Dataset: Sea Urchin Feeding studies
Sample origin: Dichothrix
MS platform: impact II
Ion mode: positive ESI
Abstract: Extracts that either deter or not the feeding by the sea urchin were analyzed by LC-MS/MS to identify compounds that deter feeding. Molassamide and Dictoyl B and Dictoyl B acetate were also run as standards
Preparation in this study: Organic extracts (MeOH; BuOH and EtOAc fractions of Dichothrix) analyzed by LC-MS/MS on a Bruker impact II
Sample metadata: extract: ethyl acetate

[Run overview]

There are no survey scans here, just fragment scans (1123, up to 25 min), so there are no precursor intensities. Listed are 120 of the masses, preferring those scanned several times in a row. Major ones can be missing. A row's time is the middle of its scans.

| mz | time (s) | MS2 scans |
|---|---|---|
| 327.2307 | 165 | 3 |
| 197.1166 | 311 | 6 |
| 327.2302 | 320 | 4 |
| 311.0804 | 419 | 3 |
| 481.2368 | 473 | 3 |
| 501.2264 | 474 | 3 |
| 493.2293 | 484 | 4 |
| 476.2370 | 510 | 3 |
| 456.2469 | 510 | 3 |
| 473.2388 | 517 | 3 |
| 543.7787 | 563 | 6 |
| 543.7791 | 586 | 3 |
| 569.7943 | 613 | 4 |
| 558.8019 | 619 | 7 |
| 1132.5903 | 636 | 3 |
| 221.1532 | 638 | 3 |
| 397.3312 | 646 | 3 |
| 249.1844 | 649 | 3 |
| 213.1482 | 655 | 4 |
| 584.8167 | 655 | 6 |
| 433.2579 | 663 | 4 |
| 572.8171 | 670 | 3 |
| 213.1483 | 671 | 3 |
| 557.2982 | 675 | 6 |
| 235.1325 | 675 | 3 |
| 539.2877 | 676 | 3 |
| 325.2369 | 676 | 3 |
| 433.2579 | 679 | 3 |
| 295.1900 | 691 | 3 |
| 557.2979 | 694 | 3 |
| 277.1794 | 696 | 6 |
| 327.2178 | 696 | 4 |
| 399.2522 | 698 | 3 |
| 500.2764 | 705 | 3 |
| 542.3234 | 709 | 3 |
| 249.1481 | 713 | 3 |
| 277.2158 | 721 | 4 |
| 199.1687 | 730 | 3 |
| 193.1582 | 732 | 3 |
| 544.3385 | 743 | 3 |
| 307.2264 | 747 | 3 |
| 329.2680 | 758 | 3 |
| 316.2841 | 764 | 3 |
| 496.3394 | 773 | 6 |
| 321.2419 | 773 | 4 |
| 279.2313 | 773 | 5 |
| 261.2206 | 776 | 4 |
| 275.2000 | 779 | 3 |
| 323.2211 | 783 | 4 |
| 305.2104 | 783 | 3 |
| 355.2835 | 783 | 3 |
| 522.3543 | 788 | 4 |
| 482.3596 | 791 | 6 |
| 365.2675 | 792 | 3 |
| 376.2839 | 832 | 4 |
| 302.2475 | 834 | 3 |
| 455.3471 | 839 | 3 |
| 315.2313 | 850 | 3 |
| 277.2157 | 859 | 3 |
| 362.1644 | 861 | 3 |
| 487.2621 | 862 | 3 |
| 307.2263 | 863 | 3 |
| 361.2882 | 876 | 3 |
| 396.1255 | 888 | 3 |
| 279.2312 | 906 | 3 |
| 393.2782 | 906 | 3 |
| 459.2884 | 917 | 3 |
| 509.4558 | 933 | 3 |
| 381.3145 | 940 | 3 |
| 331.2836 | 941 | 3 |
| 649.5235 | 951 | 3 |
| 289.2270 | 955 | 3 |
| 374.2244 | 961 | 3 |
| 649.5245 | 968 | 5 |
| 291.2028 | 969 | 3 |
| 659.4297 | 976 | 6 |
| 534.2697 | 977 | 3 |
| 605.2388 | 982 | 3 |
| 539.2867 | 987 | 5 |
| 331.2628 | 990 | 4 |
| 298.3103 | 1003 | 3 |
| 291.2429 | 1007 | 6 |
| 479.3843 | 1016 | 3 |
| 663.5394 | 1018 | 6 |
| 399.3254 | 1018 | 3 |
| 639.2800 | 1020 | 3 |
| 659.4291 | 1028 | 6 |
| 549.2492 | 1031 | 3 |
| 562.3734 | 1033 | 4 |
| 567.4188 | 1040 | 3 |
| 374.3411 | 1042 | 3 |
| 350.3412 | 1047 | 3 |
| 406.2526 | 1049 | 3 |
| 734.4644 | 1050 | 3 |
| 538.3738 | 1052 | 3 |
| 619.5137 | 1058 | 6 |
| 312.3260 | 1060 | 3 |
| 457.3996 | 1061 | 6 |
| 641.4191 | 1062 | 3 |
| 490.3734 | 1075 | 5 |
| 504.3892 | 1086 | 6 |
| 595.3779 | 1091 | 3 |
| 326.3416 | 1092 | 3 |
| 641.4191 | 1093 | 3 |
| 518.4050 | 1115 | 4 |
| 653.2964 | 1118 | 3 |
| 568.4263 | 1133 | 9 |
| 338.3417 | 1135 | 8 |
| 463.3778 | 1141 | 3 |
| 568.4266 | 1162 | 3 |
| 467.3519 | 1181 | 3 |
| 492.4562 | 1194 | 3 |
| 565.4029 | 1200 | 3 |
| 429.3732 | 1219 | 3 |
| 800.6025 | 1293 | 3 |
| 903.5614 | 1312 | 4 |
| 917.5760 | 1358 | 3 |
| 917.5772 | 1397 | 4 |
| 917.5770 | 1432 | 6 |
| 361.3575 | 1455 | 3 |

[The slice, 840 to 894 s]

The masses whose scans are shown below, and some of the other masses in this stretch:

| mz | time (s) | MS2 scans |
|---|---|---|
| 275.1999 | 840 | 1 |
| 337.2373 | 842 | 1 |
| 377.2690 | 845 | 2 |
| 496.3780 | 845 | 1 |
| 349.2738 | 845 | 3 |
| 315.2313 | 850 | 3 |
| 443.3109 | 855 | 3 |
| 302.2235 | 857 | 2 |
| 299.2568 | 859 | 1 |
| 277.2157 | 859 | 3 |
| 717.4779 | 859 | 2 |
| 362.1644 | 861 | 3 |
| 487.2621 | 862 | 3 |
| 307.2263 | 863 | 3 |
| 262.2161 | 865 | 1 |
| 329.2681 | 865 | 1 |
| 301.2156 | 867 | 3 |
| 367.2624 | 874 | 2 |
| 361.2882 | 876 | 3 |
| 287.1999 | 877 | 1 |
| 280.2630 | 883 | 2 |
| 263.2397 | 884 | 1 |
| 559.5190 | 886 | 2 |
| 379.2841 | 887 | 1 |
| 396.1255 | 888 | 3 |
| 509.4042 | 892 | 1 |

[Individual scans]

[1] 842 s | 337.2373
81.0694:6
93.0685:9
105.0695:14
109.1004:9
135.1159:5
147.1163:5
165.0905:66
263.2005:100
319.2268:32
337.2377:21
Ion formula C20H33O4+; adduct and structure open.
Annotated peaks: 81.0694 C6H9+ | 105.0695 C8H9+ | 109.1004 C8H13+ | 135.1159 C10H15+ | 147.1163 C11H15+ | 165.0905 C10H13O2+ | 263.2005 C17H27O2+ (C3H6O2 lost) | 319.2268 C20H31O3+ (H2O lost) | 337.2377 C20H33O4+ (precursor)

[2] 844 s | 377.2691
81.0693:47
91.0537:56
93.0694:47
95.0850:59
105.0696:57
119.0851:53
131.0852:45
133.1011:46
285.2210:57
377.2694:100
Likely the lipid MG 20:5 (C23H36O4, [M+H]+).
Annotated peaks: 81.0693 C6H9+ | 91.0537 C7H7+ | 93.0694 C7H9+ | 95.0850 C7H11+ | 105.0696 C8H9+ | 119.0851 C9H11+ | 131.0852 C10H11+ | 133.1011 C10H13+ | 285.2210 C20H29O+ (C3H8O3 lost) | 377.2694 C23H37O4+ (precursor)

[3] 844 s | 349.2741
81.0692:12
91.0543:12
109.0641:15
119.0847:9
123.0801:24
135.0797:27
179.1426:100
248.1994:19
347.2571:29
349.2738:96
Ion formula probably C22H37O3+.
Annotated peaks: 81.0692 C6H9+ | 91.0543 C7H7+ | 109.0641 C7H9O+ | 119.0847 C9H11+ | 123.0801 C8H11O+ | 135.0797 C9H11O+ | 179.1426 C12H19O+ | 349.2738 C22H37O3+ (precursor)
Candidates for C22H36O3 [M+H]+, with the chance of each: 12,15-Epoxy-13,14-dimethyleicosa-10,12,14-trienoic acid, CCCCCc1oc(C=CCCCCCCCCC(=O)O)c(C)c1C: 39% | C=CCC1(C(C)C)CCC(C)(C(O)CC(=O)C(C)=CCCC(=C)C)O1: 3% | not listed: 58%

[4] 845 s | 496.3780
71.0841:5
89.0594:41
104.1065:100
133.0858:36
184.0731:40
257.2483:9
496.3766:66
Ion formula C25H55NO6P+; adduct and structure open.
Annotated peaks: 104.1065 C5H14NO+ | 184.0731 C5H15NO4P+ | 496.3766 C25H55NO6P+ (precursor)

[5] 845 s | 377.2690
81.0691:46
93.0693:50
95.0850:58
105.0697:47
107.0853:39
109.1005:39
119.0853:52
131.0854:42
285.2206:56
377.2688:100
Likely the lipid MG 20:5 (C23H36O4, [M+H]+).
Annotated peaks: 81.0691 C6H9+ | 93.0693 C7H9+ | 95.0850 C7H11+ | 105.0697 C8H9+ | 107.0853 C8H11+ | 109.1005 C8H13+ | 119.0853 C9H11+ | 131.0854 C10H11+ | 285.2206 C20H29O+ (C3H8O3 lost) | 377.2688 C23H37O4+ (precursor)

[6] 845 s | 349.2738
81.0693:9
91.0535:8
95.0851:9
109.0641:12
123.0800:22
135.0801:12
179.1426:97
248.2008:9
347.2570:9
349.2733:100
Likely formula C22H36O3 ([M+H]+, ion C22H37O3+).
Annotated peaks: 81.0693 C6H9+ | 91.0535 C7H7+ | 95.0851 C7H11+ | 109.0641 C7H9O+ | 123.0800 C8H11O+ | 135.0801 C9H11O+ | 179.1426 C12H19O+ | 349.2733 C22H37O3+ (precursor)
Candidates for C22H36O3 [M+H]+, with the chance of each: 12,15-Epoxy-13,14-dimethyleicosa-10,12,14-trienoic acid, CCCCCc1oc(C=CCCCCCCCCC(=O)O)c(C)c1C: 50% | 10-(4-octylfuran-3-yl)dec-8-enoic acid, CCCCCCCCc1cocc1CC=CCCCCCCC(=O)O: 4% | not listed: 46%

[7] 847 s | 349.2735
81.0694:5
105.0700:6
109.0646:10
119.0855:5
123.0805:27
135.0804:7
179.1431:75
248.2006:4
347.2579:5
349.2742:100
Ion formula C22H37O3+; adduct and structure open.
Annotated peaks: 81.0694 C6H9+ | 105.0700 C8H9+ | 109.0646 C7H9O+ | 119.0855 C9H11+ | 123.0805 C8H11O+ | 135.0804 C9H11O+ | 179.1431 C12H19O+ | 349.2742 C22H37O3+ (precursor)

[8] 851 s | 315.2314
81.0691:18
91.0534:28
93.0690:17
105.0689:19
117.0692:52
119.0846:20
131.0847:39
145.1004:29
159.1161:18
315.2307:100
A weak lead: FA 20:5;O methyl ester, C21H32O3, [M+H-H2O]+.
Annotated peaks: 81.0691 C6H9+ | 91.0534 C7H7+ | 93.0690 C7H9+ | 105.0689 C8H9+ | 117.0692 C9H9+ | 119.0846 C9H11+ | 131.0847 C10H11+ | 145.1004 C11H13+ | 159.1161 C12H15+ | 315.2307 C21H31O2+ (precursor)

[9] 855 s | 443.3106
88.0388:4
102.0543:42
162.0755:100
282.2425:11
Likely formula C23H42N2O6 ([M+H]+, ion C23H43N2O6+). Class: Carboxylic acids and derivatives.
Annotated peaks: 88.0388 C3H6NO2+ | 102.0543 C4H8NO2+ | 162.0755 C6H12NO4+ | 282.2425 C17H32NO2+

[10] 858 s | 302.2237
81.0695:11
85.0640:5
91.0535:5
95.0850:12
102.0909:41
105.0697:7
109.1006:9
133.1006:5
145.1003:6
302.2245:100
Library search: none. Ranked ion formulas (unconfirmed): C16H33NO2P+, score 0.77. The first would be C16H32NO2P as [M+H]+. Low-mass fragments fit 145.1003 C11H13+, 133.1006 C10H13+, 109.1006 C8H13+, 105.0697 C8H9+, 102.0909 C5H12NO+, 95.0850 C7H11+, 91.0535 C7H7+, 81.0695 C6H9+.

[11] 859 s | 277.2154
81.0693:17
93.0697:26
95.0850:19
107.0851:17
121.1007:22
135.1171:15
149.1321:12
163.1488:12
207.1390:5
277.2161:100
Ion formula C18H29O2+; adduct and structure open. Class: Fatty Acyls.
Annotated peaks: 81.0693 C6H9+ | 93.0697 C7H9+ | 95.0850 C7H11+ | 107.0851 C8H11+ | 121.1007 C9H13+ | 135.1171 C10H15+ | 149.1321 C11H17+ | 277.2161 C18H29O2+ (precursor)

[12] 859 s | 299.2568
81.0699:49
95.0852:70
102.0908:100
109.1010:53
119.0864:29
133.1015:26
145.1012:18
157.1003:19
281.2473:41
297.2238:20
Likely formula C18H34O3 ([M+H]+, ion C18H35O3+).
Annotated peaks: 81.0699 C6H9+ | 95.0852 C7H11+ | 109.1010 C8H13+ | 133.1015 C10H13+ | 145.1012 C11H13+ | 281.2473 C18H33O2+ (H2O lost)

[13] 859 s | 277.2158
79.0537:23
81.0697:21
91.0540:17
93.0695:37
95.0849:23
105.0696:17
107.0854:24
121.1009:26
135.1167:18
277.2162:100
Ion formula C18H29O2+; adduct and structure open.
Annotated peaks: 79.0537 C6H7+ | 81.0697 C6H9+ | 91.0540 C7H7+ | 93.0695 C7H9+ | 95.0849 C7H11+ | 105.0696 C8H9+ | 107.0854 C8H11+ | 121.1009 C9H13+ | 135.1167 C10H15+ | 277.2162 C18H29O2+ (precursor)

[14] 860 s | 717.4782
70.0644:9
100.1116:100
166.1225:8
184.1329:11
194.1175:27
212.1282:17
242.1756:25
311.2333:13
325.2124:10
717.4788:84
Likely formula C39H64N4O8 ([M+H]+, ion C39H65N4O8+).
Annotated peaks: 70.0644 C4H8N+ | 100.1116 C6H14N+ | 166.1225 C10H16NO+ | 184.1329 C10H18NO2+ | 194.1175 C11H16NO2+ | 212.1282 C11H18NO3+ | 311.2333 C17H31N2O3+ | 325.2124 C17H29N2O4+ | 717.4788 C39H65N4O8+ (precursor)
Candidates for C39H64N4O8 [M+H]+, with the chance of each: Veraguamide E, C#CCCCC1OC(=O)C(C(C)C)N(C)C(=O)C2CCCN2C(=O)C(C(C)CC)OC(=O)C(C(C)CC)N(C)C(=O)C(C(C)CC)NC(=O)C1C: 28% | C#CCCCC1OC(=O)C(C(C)CC)NC(=O)C2CCCN2C(=O)C(C(C)CC)OC(=O)C(C(C)CC)N(C)C(=O)C(C(C)CC)NC(=O)C1C (in silico): 5% | C#CCCCC1OC(=O)C(C(C)CC)N(C)C(=O)C2CCCN2C(=O)C(C(C)CC)OC(=O)C(C(C)CC)N(C)C(=O)C(C(C)C)NC(=O)C1C: 4% | not listed: 63%

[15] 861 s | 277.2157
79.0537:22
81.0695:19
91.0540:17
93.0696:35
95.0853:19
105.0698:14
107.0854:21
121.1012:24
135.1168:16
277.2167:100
Ion formula C18H29O2+; adduct and structure open.
Annotated peaks: 79.0537 C6H7+ | 81.0695 C6H9+ | 91.0540 C7H7+ | 93.0696 C7H9+ | 95.0853 C7H11+ | 105.0698 C8H9+ | 107.0854 C8H11+ | 121.1012 C9H13+ | 135.1168 C10H15+ | 277.2167 C18H29O2+ (precursor)

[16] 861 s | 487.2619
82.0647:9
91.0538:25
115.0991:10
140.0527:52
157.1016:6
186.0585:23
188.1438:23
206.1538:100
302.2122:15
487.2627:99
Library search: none. No formula scored well. Low-mass fragments fit 91.0538 C7H7+, 82.0647 C5H8N+. Often a marker: 91.0538 (benzyl or tropylium); isomers are possible.

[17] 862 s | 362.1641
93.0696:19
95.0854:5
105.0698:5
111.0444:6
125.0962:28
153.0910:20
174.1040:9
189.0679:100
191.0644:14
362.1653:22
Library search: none. No formula scored well. Low-mass fragments fit 153.0910 C9H13O2+, 125.0962 C8H13O+, 111.0444 C6H7O2+, 105.0698 C8H9+, 95.0854 C7H11+, 93.0696 C7H9+.

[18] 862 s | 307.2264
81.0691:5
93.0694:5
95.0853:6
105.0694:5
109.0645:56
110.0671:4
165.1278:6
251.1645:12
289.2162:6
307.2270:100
Ion formula C19H31O3+; adduct and structure open.
Annotated peaks: 81.0691 C6H9+ | 93.0694 C7H9+ | 95.0853 C7H11+ | 105.0694 C8H9+ | 109.0645 C7H9O+ | 165.1278 C11H17O+ | 251.1645 C15H23O3+ (C4H8 lost) | 289.2162 C19H29O2+ (H2O lost) | 307.2270 C19H31O3+ (precursor)

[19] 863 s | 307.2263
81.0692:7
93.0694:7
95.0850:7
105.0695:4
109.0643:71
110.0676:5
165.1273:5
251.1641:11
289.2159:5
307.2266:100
Ion formula C19H31O3+; adduct and structure open.
Annotated peaks: 81.0692 C6H9+ | 93.0694 C7H9+ | 95.0850 C7H11+ | 105.0695 C8H9+ | 109.0643 C7H9O+ | 165.1273 C11H17O+ | 251.1641 C15H23O3+ (C4H8 lost) | 289.2159 C19H29O2+ (H2O lost) | 307.2266 C19H31O3+ (precursor)

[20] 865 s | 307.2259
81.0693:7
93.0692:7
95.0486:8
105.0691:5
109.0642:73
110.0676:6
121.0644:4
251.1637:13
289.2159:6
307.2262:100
Ion formula C19H31O3+; adduct and structure open.
Annotated peaks: 81.0693 C6H9+ | 93.0692 C7H9+ | 95.0486 C6H7O+ | 105.0691 C8H9+ | 109.0642 C7H9O+ | 121.0644 C8H9O+ | 251.1637 C15H23O3+ (C4H8 lost) | 289.2159 C19H29O2+ (H2O lost) | 307.2262 C19H31O3+ (precursor)

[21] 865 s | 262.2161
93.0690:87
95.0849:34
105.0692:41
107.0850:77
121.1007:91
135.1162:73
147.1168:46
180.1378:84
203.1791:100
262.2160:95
Ion formula C17H28NO+; adduct and structure open.
Annotated peaks: 93.0690 C7H9+ | 95.0849 C7H11+ | 105.0692 C8H9+ | 107.0850 C8H11+ | 121.1007 C9H13+ | 135.1162 C10H15+ | 147.1168 C11H15+ | 180.1378 C11H18NO+ (C6H10 lost) | 203.1791 C15H23+ (C2H5NO lost) | 262.2160 C17H28NO+ (precursor)

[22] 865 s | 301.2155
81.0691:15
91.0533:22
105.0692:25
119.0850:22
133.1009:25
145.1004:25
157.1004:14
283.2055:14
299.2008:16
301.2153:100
Ion formula C20H29O2+; adduct and structure open.
Annotated peaks: 81.0691 C6H9+ | 91.0533 C7H7+ | 105.0692 C8H9+ | 119.0850 C9H11+ | 133.1009 C10H13+ | 145.1004 C11H13+ | 157.1004 C12H13+ | 283.2055 C20H27O+ (H2O lost) | 301.2153 C20H29O2+ (precursor)

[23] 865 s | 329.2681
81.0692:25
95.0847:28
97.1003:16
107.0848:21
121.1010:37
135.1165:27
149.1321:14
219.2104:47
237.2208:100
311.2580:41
Likely formula C19H36O4 ([M+H]+, ion C19H37O4+).
Annotated peaks: 81.0692 C6H9+ | 95.0847 C7H11+ | 97.1003 C7H13+ | 107.0848 C8H11+ | 121.1010 C9H13+ | 135.1165 C10H15+ | 149.1321 C11H17+ | 219.2104 C16H27+ | 237.2208 C16H29O+ (C3H8O3 lost) | 311.2580 C19H35O3+ (H2O lost)

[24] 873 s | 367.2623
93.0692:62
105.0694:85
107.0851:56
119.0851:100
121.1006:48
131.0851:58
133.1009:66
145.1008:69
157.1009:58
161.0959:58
Ion formula C25H35O2+; adduct and structure open.
Annotated peaks: 93.0692 C7H9+ | 105.0694 C8H9+ | 107.0851 C8H11+ | 119.0851 C9H11+ | 121.1006 C9H13+ | 131.0851 C10H11+ | 133.1009 C10H13+ | 145.1008 C11H13+ | 157.1009 C12H13+ | 161.0959 C11H13O+
Candidates, with the chance of each: CC(C=O)=CC=CC=C(C)C=CC=C(C)C=CC1C(C)=CC(O)CC1(C)C as [M+H]+: 19% | CC(C=O)=CC=CC=C(C)C=CC=C(C)C=CC1(O)C(C)(C)CCCC1(C)O as [M+H-H2O]+: 8% | not listed: 73%

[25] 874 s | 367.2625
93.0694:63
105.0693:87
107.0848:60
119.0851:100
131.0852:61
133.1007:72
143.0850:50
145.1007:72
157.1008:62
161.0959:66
Ion formula C25H35O2+; adduct and structure open.
Annotated peaks: 93.0694 C7H9+ | 105.0693 C8H9+ | 107.0848 C8H11+ | 119.0851 C9H11+ | 131.0852 C10H11+ | 133.1007 C10H13+ | 143.0850 C11H11+ | 145.1007 C11H13+ | 157.1008 C12H13+ | 161.0959 C11H13O+
Candidates, with the chance of each: CC(C=O)=CC=CC=C(C)C=CC=C(C)C=CC1C(C)=CC(O)CC1(C)C as [M+H]+: 19% | CC(C=O)=CC=CC=C(C)C=CC=C(C)C=CC1(O)C(C)(C)CCCC1(C)O as [M+H-H2O]+: 8% | not listed: 73%

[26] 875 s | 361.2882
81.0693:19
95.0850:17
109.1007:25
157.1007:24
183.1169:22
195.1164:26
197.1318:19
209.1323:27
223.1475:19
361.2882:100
Ion formula C27H37+; adduct and structure open.
Annotated peaks: 81.0693 C6H9+ | 95.0850 C7H11+ | 109.1007 C8H13+ | 157.1007 C12H13+ | 183.1169 C14H15+ | 195.1164 C15H15+ | 197.1318 C15H17+ | 209.1323 C16H17+ | 223.1475 C17H19+ | 361.2882 C27H37+ (precursor)

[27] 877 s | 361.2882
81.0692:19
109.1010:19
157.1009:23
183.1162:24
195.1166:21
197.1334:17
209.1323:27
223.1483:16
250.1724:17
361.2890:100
Ion formula C27H37+; adduct and structure open.
Annotated peaks: 81.0692 C6H9+ | 109.1010 C8H13+ | 157.1009 C12H13+ | 183.1162 C14H15+ | 195.1166 C15H15+ | 209.1323 C16H17+ | 223.1483 C17H19+ | 361.2890 C27H37+ (precursor)

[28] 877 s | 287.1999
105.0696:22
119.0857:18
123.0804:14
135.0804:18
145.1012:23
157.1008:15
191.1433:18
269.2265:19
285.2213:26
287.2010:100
Ion formula C19H27O2+; adduct and structure open.
Annotated peaks: 105.0696 C8H9+ | 119.0857 C9H11+ | 123.0804 C8H11O+ | 135.0804 C9H11O+ | 145.1012 C11H13+ | 157.1008 C12H13+ | 191.1433 C13H19O+ (C6H8O lost) | 287.2010 C19H27O2+ (precursor)
Candidates for C19H26O2 [M+H]+, with the chance of each: CC(C=CC1=C(C)C(=O)CC1(C)C)=CC=CC(C)=CCO: 5% | CC12CCC3C(CCC4=CCCC(=O)C43C)C1CCC2=O: 5% | not listed: 90%

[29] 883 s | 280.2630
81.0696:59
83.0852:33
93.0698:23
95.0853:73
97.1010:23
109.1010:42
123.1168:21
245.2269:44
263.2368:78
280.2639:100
Ion formula C18H34NO+; adduct and structure open.
Annotated peaks: 81.0696 C6H9+ | 83.0852 C6H11+ | 93.0698 C7H9+ | 95.0853 C7H11+ | 97.1010 C7H13+ | 109.1010 C8H13+ | 123.1168 C9H15+ | 263.2368 C18H31O+ (NH3 lost) | 280.2639 C18H34NO+ (precursor)

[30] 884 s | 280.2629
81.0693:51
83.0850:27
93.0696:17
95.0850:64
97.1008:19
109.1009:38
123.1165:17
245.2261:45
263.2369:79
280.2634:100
Ion formula C18H34NO+; adduct and structure open.
Annotated peaks: 81.0693 C6H9+ | 83.0850 C6H11+ | 93.0696 C7H9+ | 95.0850 C7H11+ | 97.1008 C7H13+ | 109.1009 C8H13+ | 123.1165 C9H15+ | 245.2261 C18H29+ (H2O + NH3 lost) | 263.2369 C18H31O+ (NH3 lost) | 280.2634 C18H34NO+ (precursor)

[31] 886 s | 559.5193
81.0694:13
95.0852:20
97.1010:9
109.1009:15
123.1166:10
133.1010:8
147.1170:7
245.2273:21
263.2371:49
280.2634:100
Ion formula C36H67N2O2+; adduct and structure open. Class: Fatty Acyls.
Annotated peaks: 81.0694 C6H9+ | 95.0852 C7H11+ | 97.1010 C7H13+ | 109.1009 C8H13+ | 123.1166 C9H15+ | 133.1010 C10H13+ | 147.1170 C11H15+ | 263.2371 C18H31O+ | 280.2634 C18H34NO+

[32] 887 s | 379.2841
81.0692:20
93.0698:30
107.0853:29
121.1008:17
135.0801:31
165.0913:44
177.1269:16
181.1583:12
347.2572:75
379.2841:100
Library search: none. No formula scored well. Losses from the precursor: CH4O to 347.2572. Low-mass fragments fit 135.0801 C9H11O+, 121.1008 C9H13+, 107.0853 C8H11+, 93.0698 C7H9+, 81.0692 C6H9+.

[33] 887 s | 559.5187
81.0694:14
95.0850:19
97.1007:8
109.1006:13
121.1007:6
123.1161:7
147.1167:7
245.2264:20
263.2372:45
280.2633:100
Ion formula C36H67N2O2+; adduct and structure open.
Annotated peaks: 81.0694 C6H9+ | 95.0850 C7H11+ | 97.1007 C7H13+ | 109.1006 C8H13+ | 121.1007 C9H13+ | 123.1161 C9H15+ | 147.1167 C11H15+ | 245.2264 C18H29+ | 263.2372 C18H31O+ | 280.2633 C18H34NO+

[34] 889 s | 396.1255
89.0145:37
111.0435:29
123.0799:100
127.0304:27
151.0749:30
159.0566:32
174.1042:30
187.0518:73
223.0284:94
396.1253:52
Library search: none. No formula scored well. Low-mass fragments fit 123.0799 C8H11O+, 111.0435 C6H7O2+.

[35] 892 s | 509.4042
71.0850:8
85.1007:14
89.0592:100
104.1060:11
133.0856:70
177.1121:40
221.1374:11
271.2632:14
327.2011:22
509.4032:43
Likely formula C27H56O8 ([M+H]+, ion C27H57O8+). Class: Organooxygen compounds.
Annotated peaks: 71.0850 C5H11+ | 85.1007 C6H13+ | 271.2632 C17H35O2+ | 327.2011 C14H31O8+ | 509.4032 C27H57O8+ (precursor)
Candidates for C27H56O8 [M+H]+, with the chance of each: CCCCCCCCCCCCCOCCOCCOCCOCCOCCOCCOCCO: 17% | CCCCCCCCCCCC(C)OCCOCCOCCOCCOCCOCCOCCO (in silico): 8% | CC(C)CCCCCCCCCCOCCOCCOCCOCCOCCOCCOCCO: 4% | not listed: 71%

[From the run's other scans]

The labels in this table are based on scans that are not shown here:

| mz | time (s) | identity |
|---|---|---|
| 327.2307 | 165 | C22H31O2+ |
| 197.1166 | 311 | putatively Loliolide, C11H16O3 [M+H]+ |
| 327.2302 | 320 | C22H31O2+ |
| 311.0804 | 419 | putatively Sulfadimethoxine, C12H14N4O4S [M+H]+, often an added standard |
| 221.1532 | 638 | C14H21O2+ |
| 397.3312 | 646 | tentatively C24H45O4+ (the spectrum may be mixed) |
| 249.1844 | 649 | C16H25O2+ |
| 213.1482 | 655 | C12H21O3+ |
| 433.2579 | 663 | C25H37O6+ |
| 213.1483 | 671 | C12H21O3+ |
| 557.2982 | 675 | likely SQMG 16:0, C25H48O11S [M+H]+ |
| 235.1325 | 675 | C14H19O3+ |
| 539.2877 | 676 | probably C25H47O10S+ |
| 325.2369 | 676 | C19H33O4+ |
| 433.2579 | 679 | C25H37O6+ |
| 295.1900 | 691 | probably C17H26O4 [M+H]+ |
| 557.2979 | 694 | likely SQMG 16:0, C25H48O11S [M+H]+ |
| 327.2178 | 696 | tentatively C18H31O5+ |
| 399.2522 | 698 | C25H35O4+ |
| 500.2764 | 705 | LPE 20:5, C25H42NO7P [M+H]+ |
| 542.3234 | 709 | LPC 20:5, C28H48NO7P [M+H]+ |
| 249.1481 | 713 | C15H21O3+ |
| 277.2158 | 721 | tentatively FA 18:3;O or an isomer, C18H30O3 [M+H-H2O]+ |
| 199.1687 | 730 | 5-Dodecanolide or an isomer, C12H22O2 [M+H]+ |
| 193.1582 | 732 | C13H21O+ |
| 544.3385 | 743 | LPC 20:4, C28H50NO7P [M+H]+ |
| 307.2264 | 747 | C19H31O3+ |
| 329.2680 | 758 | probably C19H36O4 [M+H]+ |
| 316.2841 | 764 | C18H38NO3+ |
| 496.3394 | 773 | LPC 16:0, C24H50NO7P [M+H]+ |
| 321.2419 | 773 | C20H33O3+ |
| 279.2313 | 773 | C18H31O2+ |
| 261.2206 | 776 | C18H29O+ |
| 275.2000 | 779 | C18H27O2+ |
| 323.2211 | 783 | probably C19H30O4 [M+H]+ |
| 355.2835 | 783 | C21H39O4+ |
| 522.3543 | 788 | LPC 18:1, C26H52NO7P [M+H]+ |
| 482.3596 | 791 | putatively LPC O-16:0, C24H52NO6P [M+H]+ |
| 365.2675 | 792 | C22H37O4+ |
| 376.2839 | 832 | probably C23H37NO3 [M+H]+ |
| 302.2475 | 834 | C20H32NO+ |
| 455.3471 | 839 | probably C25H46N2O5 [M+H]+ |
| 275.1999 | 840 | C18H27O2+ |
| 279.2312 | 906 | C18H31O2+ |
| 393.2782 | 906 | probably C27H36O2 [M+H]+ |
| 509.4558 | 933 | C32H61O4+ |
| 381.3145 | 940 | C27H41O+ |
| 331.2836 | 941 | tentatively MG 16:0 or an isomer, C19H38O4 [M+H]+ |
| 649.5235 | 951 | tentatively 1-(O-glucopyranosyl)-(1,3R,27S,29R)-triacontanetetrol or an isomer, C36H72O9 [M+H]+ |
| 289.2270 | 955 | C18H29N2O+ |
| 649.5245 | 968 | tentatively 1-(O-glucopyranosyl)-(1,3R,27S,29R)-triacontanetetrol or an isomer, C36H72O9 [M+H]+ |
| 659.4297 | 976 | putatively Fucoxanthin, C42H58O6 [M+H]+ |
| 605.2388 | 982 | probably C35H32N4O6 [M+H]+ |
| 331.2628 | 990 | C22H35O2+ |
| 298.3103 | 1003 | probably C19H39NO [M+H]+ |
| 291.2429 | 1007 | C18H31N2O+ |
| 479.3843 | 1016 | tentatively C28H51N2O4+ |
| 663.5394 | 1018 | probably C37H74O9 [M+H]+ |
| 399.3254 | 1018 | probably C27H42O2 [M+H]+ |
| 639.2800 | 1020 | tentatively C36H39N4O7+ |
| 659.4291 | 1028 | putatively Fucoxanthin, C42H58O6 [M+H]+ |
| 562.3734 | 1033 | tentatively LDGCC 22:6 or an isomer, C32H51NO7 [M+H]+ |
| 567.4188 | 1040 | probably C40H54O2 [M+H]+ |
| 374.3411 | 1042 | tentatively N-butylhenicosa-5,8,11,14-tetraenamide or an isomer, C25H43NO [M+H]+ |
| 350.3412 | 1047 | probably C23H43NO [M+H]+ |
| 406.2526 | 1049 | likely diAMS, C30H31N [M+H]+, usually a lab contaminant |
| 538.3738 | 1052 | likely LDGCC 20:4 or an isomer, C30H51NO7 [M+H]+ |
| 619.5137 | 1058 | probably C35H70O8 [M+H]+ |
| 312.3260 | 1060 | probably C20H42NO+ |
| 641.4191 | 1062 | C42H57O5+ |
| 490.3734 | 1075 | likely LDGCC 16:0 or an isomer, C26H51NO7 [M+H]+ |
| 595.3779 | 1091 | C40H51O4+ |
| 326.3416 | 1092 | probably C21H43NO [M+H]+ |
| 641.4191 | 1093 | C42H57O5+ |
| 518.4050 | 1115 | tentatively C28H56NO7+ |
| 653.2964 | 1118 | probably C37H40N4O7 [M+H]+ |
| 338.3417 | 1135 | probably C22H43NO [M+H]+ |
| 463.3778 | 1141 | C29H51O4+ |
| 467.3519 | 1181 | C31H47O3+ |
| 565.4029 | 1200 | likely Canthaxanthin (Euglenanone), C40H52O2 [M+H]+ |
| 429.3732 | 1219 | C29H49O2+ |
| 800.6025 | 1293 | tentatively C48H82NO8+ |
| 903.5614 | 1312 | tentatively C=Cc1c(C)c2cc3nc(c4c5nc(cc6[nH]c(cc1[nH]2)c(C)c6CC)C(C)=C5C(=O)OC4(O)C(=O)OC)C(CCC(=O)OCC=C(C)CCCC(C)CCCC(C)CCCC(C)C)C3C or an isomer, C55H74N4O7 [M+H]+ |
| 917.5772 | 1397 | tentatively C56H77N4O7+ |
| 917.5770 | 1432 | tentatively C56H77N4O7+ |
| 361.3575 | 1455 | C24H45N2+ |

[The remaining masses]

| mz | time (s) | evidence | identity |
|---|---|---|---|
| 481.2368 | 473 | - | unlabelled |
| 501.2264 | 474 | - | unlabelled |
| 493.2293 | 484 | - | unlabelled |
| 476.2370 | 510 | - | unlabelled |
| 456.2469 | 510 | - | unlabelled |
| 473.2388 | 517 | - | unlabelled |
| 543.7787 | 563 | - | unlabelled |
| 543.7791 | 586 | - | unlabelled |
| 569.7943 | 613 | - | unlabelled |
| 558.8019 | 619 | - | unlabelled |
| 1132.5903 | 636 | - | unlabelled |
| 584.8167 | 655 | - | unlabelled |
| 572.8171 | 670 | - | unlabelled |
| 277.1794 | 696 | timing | probably [M+H-H2O]+ of the molecule that gives 295.1900 (C17H26O4) |
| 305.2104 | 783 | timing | probably [M+H-H2O]+ of the molecule that gives 323.2211 (C19H30O4) |
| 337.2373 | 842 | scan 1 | C20H33O4+ |
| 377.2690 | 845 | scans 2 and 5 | likely MG 20:5, C23H36O4 [M+H]+ |
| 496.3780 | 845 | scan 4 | C25H55NO6P+ |
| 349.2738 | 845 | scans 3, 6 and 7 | probably C22H36O3 [M+H]+ |
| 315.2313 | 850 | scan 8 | tentatively FA 20:5;O methyl ester, C21H32O3 [M+H-H2O]+ |
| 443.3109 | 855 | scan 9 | probably C23H42N2O6 [M+H]+ |
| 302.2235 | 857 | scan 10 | unlabelled |
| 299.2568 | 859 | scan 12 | probably C18H34O3 [M+H]+ |
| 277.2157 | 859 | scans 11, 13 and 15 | C18H29O2+ |
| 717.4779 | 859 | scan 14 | probably C39H64N4O8 [M+H]+ |
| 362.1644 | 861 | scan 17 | unlabelled |
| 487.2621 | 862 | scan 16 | unlabelled |
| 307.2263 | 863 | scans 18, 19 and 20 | C19H31O3+ |
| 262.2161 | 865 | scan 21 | C17H28NO+ |
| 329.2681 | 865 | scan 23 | probably C19H36O4 [M+H]+ |
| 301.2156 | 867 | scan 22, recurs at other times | C20H29O2+ (perhaps background, or a peak's tail) |
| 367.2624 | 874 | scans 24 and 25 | C25H35O2+ |
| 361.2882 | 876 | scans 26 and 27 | C27H37+ |
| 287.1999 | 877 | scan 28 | C19H27O2+ |
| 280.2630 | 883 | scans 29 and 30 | C18H34NO+ |
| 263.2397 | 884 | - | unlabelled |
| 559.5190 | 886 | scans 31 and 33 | C36H67N2O2+ |
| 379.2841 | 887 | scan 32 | unlabelled |
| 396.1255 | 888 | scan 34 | unlabelled |
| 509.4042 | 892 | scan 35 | probably C27H56O8 [M+H]+ |
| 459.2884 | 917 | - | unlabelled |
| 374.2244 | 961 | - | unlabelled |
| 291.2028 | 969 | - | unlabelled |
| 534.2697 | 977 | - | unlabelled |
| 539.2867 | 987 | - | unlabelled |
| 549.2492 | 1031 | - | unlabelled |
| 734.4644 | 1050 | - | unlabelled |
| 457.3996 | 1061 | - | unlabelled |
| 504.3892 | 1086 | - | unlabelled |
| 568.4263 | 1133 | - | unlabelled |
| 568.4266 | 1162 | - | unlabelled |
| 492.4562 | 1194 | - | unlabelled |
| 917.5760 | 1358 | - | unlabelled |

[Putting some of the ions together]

- At 691 s, 2 masses probably come from one molecule, C17H26O4: 295.1900 [M+H]+ and 277.1794 [M+H-H2O]+.
- At 783 s, 2 masses probably come from one molecule, C19H30O4: 323.2211 [M+H]+ and 305.2104 [M+H-H2O]+.